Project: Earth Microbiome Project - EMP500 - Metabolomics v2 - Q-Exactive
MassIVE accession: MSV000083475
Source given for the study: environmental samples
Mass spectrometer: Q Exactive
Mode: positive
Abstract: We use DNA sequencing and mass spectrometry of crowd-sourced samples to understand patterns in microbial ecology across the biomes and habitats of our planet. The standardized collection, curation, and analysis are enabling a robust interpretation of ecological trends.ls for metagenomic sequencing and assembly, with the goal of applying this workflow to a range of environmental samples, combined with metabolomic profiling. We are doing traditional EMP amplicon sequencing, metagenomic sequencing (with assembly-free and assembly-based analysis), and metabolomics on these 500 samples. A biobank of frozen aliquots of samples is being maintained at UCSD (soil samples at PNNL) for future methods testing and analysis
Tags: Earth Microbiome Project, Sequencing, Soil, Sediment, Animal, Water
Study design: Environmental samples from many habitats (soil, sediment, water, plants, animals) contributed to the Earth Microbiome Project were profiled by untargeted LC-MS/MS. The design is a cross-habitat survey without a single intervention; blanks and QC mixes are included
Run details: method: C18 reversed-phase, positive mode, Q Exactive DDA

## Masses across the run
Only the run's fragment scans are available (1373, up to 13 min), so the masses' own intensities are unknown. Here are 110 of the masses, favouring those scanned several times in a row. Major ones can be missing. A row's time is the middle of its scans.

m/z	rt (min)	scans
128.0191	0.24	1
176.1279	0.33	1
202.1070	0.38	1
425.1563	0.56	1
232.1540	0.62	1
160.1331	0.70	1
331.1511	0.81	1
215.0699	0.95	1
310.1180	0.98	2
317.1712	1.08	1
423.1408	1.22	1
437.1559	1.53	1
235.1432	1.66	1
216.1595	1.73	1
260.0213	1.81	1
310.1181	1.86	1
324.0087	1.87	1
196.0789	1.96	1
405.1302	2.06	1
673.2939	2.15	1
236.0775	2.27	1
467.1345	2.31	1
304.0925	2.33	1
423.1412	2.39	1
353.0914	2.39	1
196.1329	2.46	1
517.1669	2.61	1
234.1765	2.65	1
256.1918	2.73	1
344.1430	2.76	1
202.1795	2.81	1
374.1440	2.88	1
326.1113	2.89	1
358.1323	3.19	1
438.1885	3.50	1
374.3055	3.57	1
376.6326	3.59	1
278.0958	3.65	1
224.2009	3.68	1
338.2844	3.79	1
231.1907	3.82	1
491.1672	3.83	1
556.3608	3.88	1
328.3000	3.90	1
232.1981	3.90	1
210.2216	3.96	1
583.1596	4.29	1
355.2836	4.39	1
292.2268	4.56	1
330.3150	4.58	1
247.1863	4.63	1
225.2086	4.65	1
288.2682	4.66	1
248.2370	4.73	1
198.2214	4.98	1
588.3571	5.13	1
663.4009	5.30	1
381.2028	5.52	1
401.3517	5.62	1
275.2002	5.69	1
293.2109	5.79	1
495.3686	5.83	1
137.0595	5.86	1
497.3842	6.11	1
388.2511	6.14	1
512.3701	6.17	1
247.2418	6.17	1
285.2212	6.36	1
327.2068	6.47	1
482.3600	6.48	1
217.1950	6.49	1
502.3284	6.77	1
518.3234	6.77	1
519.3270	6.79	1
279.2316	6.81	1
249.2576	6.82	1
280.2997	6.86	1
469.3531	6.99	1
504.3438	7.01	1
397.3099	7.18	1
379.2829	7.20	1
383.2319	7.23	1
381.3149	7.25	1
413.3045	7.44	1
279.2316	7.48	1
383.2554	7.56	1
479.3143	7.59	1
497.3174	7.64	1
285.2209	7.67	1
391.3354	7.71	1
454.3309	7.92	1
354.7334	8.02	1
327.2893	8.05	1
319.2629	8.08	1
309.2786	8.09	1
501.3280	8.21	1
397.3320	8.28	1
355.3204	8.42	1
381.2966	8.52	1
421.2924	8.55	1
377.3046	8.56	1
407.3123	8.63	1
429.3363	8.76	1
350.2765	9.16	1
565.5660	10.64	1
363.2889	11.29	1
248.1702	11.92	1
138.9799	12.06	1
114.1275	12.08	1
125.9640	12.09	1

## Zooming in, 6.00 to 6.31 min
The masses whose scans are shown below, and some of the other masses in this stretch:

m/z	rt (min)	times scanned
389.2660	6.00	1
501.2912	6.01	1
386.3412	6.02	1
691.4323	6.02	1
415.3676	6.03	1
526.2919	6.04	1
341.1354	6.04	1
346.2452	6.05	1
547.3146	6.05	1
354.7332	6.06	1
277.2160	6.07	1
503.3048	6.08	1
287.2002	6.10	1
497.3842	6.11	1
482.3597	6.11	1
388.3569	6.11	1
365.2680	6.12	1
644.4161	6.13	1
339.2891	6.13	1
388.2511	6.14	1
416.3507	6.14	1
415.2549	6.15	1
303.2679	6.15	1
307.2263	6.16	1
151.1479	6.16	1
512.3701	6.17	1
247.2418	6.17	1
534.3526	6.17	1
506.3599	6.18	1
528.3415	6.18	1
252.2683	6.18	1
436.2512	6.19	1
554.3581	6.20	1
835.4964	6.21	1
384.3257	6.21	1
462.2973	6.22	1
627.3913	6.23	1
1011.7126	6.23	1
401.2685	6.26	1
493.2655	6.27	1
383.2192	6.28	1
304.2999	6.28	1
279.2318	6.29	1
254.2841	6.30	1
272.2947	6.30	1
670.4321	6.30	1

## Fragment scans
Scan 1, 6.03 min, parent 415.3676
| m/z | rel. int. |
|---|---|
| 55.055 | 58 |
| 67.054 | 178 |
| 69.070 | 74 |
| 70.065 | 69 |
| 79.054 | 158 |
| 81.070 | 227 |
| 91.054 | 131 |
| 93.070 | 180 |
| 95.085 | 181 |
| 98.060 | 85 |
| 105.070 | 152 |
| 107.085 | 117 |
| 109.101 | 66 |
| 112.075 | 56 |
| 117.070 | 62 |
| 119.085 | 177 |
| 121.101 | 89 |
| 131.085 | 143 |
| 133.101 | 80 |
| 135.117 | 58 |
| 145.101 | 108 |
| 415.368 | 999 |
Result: Ion formula probably C27H47N2O+. Another ion of the same compound would help confirm this.
Assigned peaks: m/z 415.368 C27H47N2O+ (precursor) | m/z 145.101 C11H13+ | m/z 135.117 C10H15+ | m/z 133.101 C10H13+ | m/z 131.085 C10H11+ | m/z 119.085 C9H11+ | m/z 117.070 C9H9+ | m/z 112.075 C6H10NO+ | m/z 109.101 C8H13+ | m/z 107.085 C8H11+ | m/z 105.070 C8H9+ | m/z 98.060 C5H8NO+ | m/z 95.085 C7H11+ | m/z 93.070 C7H9+ | m/z 91.054 C7H7+ | m/z 81.070 C6H9+ | m/z 79.054 C6H7+ | m/z 70.065 C4H8N+ | m/z 69.070 C5H9+ | m/z 67.054 C5H7+ | m/z 55.055 C4H7+

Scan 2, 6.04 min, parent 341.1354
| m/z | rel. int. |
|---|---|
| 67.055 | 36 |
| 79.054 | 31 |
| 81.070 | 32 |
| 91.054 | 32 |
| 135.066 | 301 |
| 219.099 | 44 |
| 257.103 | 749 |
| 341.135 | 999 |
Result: Ion C16H17N6O3+, likely [M+H]+ of C16H16N6O3; structure open.
Candidates for C16H16N6O3 [M+H]+, with the chance of each: clathridimine, CN1C(=N)NC(=Nc2nc(Cc3ccc4c(c3)OCO4)cn2C)C1=O (0.13) | Cc1noc(CNc2ncc(Cc3ccc4c(c3)OCO4)c(N)n2)n1 (in silico) (0.05) | not listed (0.82)
Assigned peaks: m/z 341.135 C16H17N6O3+ (precursor) | m/z 257.103 C13H13N4O2+ (C3H4N2O lost) | m/z 219.099 C9H11N6O+ (C7H6O2 lost) | m/z 135.066 C6H7N4+ | m/z 91.054 C7H7+ | m/z 81.070 C6H9+ | m/z 79.054 C6H7+ | m/z 67.055 C5H7+

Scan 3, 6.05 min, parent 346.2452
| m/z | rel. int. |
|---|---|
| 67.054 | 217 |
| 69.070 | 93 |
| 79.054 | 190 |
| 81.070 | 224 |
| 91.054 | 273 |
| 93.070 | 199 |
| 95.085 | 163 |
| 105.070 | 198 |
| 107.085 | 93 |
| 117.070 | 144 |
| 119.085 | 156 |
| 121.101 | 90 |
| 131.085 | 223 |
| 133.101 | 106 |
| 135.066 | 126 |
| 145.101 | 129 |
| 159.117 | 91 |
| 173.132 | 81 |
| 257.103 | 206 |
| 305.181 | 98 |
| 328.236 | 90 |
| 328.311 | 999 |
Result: Ion formula probably C22H33O3+. What was isolated is the M+1 isotope of that ion.

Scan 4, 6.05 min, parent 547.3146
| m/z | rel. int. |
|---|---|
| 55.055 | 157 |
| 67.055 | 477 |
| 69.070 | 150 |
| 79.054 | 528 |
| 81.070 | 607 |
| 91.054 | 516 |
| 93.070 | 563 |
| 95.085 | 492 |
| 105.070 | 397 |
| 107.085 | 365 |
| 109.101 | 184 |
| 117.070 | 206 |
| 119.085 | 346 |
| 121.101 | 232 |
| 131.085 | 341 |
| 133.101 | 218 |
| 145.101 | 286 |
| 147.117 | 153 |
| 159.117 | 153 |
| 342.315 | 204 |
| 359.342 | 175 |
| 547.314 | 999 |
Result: Low-mass fragments fit 159.117 C12H15+, 147.117 C11H15+, 145.101 C11H13+, 133.101 C10H13+, 131.085 C10H11+, 119.085 C9H11+, 117.070 C9H9+, 109.101 C8H13+, 107.085 C8H11+, 105.070 C8H9+, 95.085 C7H11+, 93.070 C7H9+, 91.054 C7H7+, 81.070 C6H9+, 79.054 C6H7+, 69.070 C5H9+, 67.055 C5H7+. Often a marker: 91.054 (benzyl or tropylium); isomers are possible.

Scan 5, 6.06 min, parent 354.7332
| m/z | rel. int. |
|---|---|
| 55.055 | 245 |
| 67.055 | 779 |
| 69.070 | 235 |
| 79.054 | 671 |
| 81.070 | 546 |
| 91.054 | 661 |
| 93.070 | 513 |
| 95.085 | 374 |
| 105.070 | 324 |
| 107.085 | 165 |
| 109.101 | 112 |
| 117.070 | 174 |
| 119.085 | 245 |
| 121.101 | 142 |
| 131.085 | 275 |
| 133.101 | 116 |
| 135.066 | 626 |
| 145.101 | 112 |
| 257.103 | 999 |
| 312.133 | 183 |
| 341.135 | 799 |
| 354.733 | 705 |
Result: Low-mass fragments fit 145.101 C11H13+, 135.066 C6H7N4+, 133.101 C10H13+, 131.085 C10H11+, 119.085 C9H11+, 117.070 C9H9+, 109.101 C8H13+, 107.085 C8H11+, 105.070 C8H9+, 95.085 C7H11+, 93.070 C7H9+, 91.054 C7H7+, 81.070 C6H9+, 79.054 C6H7+, 69.070 C5H9+, 67.055 C5H7+. Often a marker: 91.054 (benzyl or tropylium); isomers are possible.

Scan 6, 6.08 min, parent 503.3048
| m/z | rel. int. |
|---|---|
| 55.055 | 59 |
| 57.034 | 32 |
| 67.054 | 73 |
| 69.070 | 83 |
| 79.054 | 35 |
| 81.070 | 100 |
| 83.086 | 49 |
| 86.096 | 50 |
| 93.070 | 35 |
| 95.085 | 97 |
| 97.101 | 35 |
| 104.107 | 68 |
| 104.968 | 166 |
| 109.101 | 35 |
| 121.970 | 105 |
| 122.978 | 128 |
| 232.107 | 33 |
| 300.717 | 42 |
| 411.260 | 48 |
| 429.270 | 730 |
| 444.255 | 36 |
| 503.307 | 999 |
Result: Ion formula probably C22H47O12+. This spectrum alone may not be enough to confirm it.
Candidates for C22H46O12 [M+H]+, with the chance of each: undecaethylene glycol, OCCOCCOCCOCCOCCOCCOCCOCCOCCOCCOCCO (0.21) | not listed (0.79)
Assigned peaks: m/z 503.307 C22H47O12+ (precursor) | m/z 429.270 C19H41O10+ (C3H6O2 lost) | m/z 109.101 C8H13+ | m/z 97.101 C7H13+ | m/z 95.085 C7H11+ | m/z 93.070 C7H9+ | m/z 83.086 C6H11+ | m/z 81.070 C6H9+ | m/z 79.054 C6H7+ | m/z 69.070 C5H9+ | m/z 67.054 C5H7+ | m/z 57.034 C3H5O+ | m/z 55.055 C4H7+

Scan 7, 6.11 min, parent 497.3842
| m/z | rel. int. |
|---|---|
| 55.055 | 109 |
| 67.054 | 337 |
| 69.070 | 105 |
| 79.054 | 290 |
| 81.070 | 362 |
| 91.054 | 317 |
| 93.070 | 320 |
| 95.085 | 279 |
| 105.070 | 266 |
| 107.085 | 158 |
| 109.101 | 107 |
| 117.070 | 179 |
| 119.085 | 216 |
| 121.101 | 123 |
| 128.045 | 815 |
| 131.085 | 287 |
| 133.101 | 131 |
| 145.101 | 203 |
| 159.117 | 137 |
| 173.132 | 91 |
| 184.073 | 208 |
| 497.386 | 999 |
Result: Low-mass fragments fit 173.132 C13H17+, 159.117 C12H15+, 145.101 C11H13+, 133.101 C10H13+, 131.085 C10H11+, 119.085 C9H11+, 117.070 C9H9+, 109.101 C8H13+, 107.085 C8H11+, 105.070 C8H9+, 95.085 C7H11+, 93.070 C7H9+, 91.054 C7H7+, 81.070 C6H9+, 79.054 C6H7+, 69.070 C5H9+, 67.054 C5H7+, 55.055 C4H7+. Often a marker: 91.054 (benzyl or tropylium); isomers are possible.

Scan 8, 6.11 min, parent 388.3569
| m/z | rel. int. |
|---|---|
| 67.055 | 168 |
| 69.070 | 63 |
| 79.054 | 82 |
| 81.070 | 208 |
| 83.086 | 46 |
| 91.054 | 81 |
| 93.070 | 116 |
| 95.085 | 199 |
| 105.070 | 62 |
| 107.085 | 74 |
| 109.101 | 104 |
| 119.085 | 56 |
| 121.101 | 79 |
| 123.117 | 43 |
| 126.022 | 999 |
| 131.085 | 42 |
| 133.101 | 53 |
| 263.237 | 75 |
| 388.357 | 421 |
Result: Ion formula probably C26H46NO+. Another ion of the same compound would help confirm this.

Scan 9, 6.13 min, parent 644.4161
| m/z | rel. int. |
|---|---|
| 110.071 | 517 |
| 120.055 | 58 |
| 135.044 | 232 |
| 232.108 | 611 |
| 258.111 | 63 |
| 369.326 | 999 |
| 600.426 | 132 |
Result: Precursor loses CO2 to 600.426. Low-mass fragments fit 120.055 C6H6N3+, 110.071 C5H8N3+. Often a marker: 110.071 (histidine immonium); isomers are possible. Ranked ion formulas (unconfirmed): C38H54N5O4+, score 0.20.

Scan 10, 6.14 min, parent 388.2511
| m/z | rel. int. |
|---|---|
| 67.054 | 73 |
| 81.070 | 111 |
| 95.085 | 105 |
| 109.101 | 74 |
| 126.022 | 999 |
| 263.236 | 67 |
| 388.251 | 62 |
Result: Likely the lipid FA 18:2 amide of taurine (C20H37NO4S, [M+H]+).
Assigned peaks: m/z 388.251 C20H38NO4S+ (precursor) | m/z 263.236 C18H31O+ (C2H7NO3S lost) | m/z 126.022 C2H8NO3S+ | m/z 109.101 C8H13+ | m/z 95.085 C7H11+ | m/z 81.070 C6H9+ | m/z 67.054 C5H7+

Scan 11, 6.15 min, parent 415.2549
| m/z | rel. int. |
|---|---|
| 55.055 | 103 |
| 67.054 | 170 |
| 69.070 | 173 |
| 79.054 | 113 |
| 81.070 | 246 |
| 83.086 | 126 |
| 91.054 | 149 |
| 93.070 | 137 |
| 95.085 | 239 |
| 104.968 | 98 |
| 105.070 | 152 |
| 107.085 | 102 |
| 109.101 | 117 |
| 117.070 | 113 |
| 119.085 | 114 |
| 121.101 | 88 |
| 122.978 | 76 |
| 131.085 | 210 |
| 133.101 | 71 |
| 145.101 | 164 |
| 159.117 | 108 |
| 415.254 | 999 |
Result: Ranked ion formulas (unconfirmed): C19H35N4O6+, score 0.51. The first would be C19H34N4O6 as [M+H]+. If C19H35N4O6+: assigned ions: 159.117 C12H15+, 145.101 C11H13+, 133.101 C10H13+, 131.085 C10H11+, 119.085 C9H11+, 117.070 C9H9+, 109.101 C8H13+, 107.085 C8H11+, 105.070 C8H9+, 95.085 C7H11+, 93.070 C7H9+, 91.054 C7H7+, 83.086 C6H11+, 81.070 C6H9+, 79.054 C6H7+, 69.070 C5H9+, 67.054 C5H7+, 55.055 C4H7+.

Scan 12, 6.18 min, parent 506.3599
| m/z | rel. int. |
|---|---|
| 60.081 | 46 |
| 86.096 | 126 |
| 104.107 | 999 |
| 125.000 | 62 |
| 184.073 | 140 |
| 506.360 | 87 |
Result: Likely the lipid LPC O-18:2 (C26H52NO6P, [M+H]+).
Assigned peaks: m/z 506.360 C26H53NO6P+ (precursor) | m/z 184.073 C5H15NO4P+ | m/z 125.000 C2H6O4P+ | m/z 104.107 C5H14NO+ | m/z 86.096 C5H12N+ | m/z 60.081 C3H10N+

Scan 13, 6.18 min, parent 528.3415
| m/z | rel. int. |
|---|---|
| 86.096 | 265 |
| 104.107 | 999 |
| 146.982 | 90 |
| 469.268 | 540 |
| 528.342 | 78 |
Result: Comes out with scan 12, and together they fit one molecule, C26H52NO6P, as [M+H]+ there and [M+Na]+ here. Likely the lipid LPC O-18:2 (C26H52NO6P, [M+Na]+).
Assigned peaks: m/z 528.342 C26H52NNaO6P+ (precursor) | m/z 469.268 C23H43NaO6P+ (C3H9N lost) | m/z 146.982 C2H5NaO4P+ | m/z 104.107 C5H14NO+ | m/z 86.096 C5H12N+

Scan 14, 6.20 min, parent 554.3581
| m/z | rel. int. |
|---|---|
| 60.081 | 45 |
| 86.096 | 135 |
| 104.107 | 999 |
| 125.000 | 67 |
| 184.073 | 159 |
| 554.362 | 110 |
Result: Ion formula probably C30H53NO6P+. Class: Glycerophospholipids.
Assigned peaks: m/z 554.362 C30H53NO6P+ (precursor) | m/z 184.073 C5H15NO4P+ | m/z 125.000 C2H6O4P+ | m/z 104.107 C5H14NO+ | m/z 86.096 C5H12N+ | m/z 60.081 C3H10N+

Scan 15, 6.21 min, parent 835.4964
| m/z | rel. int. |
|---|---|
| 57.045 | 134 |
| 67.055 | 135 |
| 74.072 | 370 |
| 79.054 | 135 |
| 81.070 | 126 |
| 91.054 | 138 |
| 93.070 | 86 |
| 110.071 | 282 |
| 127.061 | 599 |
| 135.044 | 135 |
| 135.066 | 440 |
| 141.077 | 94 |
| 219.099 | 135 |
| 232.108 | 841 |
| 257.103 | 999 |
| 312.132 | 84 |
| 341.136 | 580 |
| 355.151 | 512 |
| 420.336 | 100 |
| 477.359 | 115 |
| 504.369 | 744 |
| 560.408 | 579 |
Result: Low-mass fragments fit 141.077 C5H9N4O+, 135.066 C6H7N4+, 110.071 C5H8N3+, 93.070 C7H9+, 91.054 C7H7+, 81.070 C6H9+, 79.054 C6H7+, 74.072 C2H8N3+, 67.055 C5H7+. Often a marker: 110.071 (histidine immonium); isomers are possible.

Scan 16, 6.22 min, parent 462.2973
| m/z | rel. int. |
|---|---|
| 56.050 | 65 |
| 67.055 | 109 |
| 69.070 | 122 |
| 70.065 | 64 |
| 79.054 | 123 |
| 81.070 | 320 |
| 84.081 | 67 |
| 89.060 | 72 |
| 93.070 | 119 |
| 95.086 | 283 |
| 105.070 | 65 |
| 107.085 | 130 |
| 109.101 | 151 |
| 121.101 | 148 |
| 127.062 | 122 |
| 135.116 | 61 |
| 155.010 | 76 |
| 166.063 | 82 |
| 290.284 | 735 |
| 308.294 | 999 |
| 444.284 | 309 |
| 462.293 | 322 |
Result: Likely the lipid LPE O-18:3 (C23H44NO6P, [M+H]+).
Assigned peaks: m/z 462.293 C23H45NO6P+ (precursor) | m/z 308.294 C20H38NO+ (C3H7O5P lost) | m/z 290.284 C20H36N+ (C3H9O6P lost) | m/z 166.063 C5H13NO3P+ | m/z 155.010 C3H8O5P+ | m/z 135.116 C10H15+ | m/z 109.101 C8H13+ | m/z 107.085 C8H11+ | m/z 105.070 C8H9+ | m/z 95.086 C7H11+ | m/z 93.070 C7H9+ | m/z 84.081 C5H10N+ | m/z 81.070 C6H9+ | m/z 79.054 C6H7+ | m/z 70.065 C4H8N+ | m/z 69.070 C5H9+ | m/z 67.055 C5H7+ | m/z 56.050 C3H6N+

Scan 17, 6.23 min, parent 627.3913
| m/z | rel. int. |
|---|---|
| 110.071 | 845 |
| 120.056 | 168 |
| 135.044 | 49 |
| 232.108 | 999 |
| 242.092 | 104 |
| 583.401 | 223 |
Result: Precursor loses CO2 to 583.401. Low-mass fragments fit 120.056 C6H6N3+, 110.071 C5H8N3+. Often a marker: 110.071 (histidine immonium); isomers are possible.

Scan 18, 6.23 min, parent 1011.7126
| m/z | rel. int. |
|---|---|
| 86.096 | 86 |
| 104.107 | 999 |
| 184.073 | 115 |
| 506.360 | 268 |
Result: Elutes with scan 12, and together they fit one molecule, C26H52NO6P, as [M+H]+ there and [2M+H]+ here. Tentatively the lipid LPC O-18:2 (C26H52NO6P, [2M+H]+). Another ion of the same compound would help confirm this.
Assigned peaks: m/z 506.360 C26H53NO6P+ | m/z 184.073 C5H15NO4P+ | m/z 104.107 C5H14NO+ | m/z 86.096 C5H12N+

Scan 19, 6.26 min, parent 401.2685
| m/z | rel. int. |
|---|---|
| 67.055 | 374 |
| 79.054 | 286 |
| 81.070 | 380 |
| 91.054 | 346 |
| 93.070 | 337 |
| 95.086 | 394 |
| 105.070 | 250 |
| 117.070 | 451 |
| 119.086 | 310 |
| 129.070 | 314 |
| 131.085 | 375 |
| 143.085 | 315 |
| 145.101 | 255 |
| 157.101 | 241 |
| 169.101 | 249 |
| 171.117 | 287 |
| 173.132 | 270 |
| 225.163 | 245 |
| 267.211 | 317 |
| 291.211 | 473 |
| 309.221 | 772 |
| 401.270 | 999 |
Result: Tentatively the lipid MG 22:6;O (C25H38O5, [M+H-H2O]+).
Assigned peaks: m/z 401.270 C25H37O4+ (precursor) | m/z 309.221 C22H29O+ (C3H8O3 lost) | m/z 291.211 C22H27+ | m/z 267.211 C20H27+ (C5H10O4 lost) | m/z 225.163 C17H21+ (C8H16O4 lost) | m/z 173.132 C13H17+ | m/z 171.117 C13H15+ | m/z 169.101 C13H13+ | m/z 157.101 C12H13+ | m/z 145.101 C11H13+ | m/z 143.085 C11H11+ | m/z 131.085 C10H11+ | m/z 129.070 C10H9+ | m/z 119.086 C9H11+ | m/z 117.070 C9H9+ | m/z 105.070 C8H9+ | m/z 95.086 C7H11+ | m/z 93.070 C7H9+ | m/z 91.054 C7H7+ | m/z 81.070 C6H9+ | m/z 79.054 C6H7+ | m/z 67.055 C5H7+

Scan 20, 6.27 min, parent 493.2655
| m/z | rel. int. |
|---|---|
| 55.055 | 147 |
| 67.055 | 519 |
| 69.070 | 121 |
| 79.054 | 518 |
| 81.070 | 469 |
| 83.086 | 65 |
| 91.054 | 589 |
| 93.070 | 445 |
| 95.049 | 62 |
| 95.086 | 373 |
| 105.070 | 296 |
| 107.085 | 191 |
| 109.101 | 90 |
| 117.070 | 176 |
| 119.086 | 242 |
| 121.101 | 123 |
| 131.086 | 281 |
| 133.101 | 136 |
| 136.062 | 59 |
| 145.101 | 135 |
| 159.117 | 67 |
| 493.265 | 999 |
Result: Ion formula probably C24H37N4O7+. This spectrum alone may not be enough to confirm it.
Assigned peaks: m/z 493.265 C24H37N4O7+ (precursor) | m/z 159.117 C12H15+ | m/z 145.101 C11H13+ | m/z 133.101 C10H13+ | m/z 131.086 C10H11+ | m/z 119.086 C9H11+ | m/z 117.070 C9H9+ | m/z 109.101 C8H13+ | m/z 107.085 C8H11+ | m/z 105.070 C8H9+ | m/z 95.086 C7H11+ | m/z 95.049 C6H7O+ | m/z 93.070 C7H9+ | m/z 91.054 C7H7+ | m/z 83.086 C6H11+ | m/z 81.070 C6H9+ | m/z 79.054 C6H7+ | m/z 69.070 C5H9+ | m/z 67.055 C5H7+ | m/z 55.055 C4H7+

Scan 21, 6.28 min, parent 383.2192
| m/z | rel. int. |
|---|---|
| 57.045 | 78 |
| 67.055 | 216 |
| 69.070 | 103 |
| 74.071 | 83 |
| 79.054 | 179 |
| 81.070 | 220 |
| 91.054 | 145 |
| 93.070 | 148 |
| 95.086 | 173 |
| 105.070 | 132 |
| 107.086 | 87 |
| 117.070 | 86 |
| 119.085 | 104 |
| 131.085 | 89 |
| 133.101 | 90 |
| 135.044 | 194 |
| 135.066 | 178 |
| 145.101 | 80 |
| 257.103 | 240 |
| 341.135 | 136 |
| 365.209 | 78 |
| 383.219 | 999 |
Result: Ion formula probably C22H32NaO4+.
Assigned peaks: m/z 383.219 C22H32NaO4+ (precursor) | m/z 365.209 C22H30NaO3+ (H2O lost) | m/z 145.101 C11H13+ | m/z 135.044 C8H7O2+ | m/z 133.101 C10H13+ | m/z 131.085 C10H11+ | m/z 119.085 C9H11+ | m/z 117.070 C9H9+ | m/z 107.086 C8H11+ | m/z 105.070 C8H9+ | m/z 95.086 C7H11+ | m/z 93.070 C7H9+ | m/z 91.054 C7H7+ | m/z 81.070 C6H9+ | m/z 79.054 C6H7+ | m/z 69.070 C5H9+ | m/z 67.055 C5H7+

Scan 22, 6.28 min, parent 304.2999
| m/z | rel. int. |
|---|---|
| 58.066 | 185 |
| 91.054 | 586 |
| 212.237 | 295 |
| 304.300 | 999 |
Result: Benzododecinium, CCCCCCCCCCCC[N+](C)(C)Cc1ccccc1 or a close isomer (C21H38N, [M]+). Class: Benzene and substituted derivatives.
Assigned peaks: m/z 304.300 C21H38N+ (precursor) | m/z 212.237 C14H30N+ (C7H8 lost) | m/z 91.054 C7H7+ | m/z 58.066 C3H8N+

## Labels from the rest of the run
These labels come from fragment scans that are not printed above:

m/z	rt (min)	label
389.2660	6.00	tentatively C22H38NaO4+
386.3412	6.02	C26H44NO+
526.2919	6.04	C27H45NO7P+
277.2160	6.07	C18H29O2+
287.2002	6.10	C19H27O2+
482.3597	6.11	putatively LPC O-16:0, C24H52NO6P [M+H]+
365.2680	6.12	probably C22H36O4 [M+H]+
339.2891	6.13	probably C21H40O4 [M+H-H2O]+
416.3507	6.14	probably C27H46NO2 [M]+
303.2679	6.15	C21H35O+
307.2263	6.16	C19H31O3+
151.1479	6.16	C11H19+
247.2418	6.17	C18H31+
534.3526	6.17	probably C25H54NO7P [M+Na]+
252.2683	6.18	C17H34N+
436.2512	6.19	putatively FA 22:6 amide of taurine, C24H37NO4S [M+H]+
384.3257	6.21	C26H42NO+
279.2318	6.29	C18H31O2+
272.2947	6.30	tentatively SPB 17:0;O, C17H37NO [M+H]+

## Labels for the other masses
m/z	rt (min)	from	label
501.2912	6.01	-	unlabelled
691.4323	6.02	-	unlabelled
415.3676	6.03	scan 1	tentatively C27H47N2O+
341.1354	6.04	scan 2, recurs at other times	probably C16H16N6O3 [M+H]+ (perhaps background, or a peak's tail)
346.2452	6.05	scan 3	perhaps an isotope peak of C22H33O3+
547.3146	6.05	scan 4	unlabelled
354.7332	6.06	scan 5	unlabelled
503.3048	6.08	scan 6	tentatively C22H47O12+
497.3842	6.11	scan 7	unlabelled
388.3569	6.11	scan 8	tentatively C26H46NO+
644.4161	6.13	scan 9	unlabelled
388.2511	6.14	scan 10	likely FA 18:2 amide of taurine, C20H37NO4S [M+H]+
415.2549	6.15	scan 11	unlabelled
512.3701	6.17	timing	probably [M+H]+ of the molecule that gives 534.3526 (C25H54NO7P)
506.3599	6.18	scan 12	likely LPC O-18:2, C26H52NO6P [M+H]+
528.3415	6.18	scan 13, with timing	probably [M+Na]+ of the molecule that gives 506.3599 (likely LPC O-18:2)
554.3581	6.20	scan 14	tentatively C30H53NO6P+
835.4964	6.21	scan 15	unlabelled
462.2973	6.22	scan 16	likely LPE O-18:3, C23H44NO6P [M+H]+
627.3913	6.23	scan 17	unlabelled
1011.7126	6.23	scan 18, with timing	probably [2M+H]+ of the molecule that gives 506.3599 (likely LPC O-18:2)
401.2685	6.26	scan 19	tentatively MG 22:6;O, C25H38O5 [M+H-H2O]+
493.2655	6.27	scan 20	tentatively C24H37N4O7+
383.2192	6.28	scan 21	tentatively C22H32NaO4+
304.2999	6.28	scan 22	Benzododecinium or an isomer, C21H38N [M]+, usually a lab contaminant
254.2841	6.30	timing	probably [M+H-H2O]+ of the molecule that gives 272.2947 (tentatively SPB 17:0;O)
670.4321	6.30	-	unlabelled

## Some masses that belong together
- At 6.17 min, 2 masses probably come from one molecule, C25H54NO7P: 534.3526 [M+Na]+ and 512.3701 [M+H]+.
- At 6.18 min, 3 masses probably come from one molecule, likely LPC O-18:2 (C26H52NO6P): 506.3599 [M+H]+, 528.3415 [M+Na]+ and 1011.7126 [2M+H]+.
- At 6.30 min, 2 masses probably come from one molecule, tentatively SPB 17:0;O (C17H37NO): 272.2947 [M+H]+ and 254.2841 [M+H-H2O]+.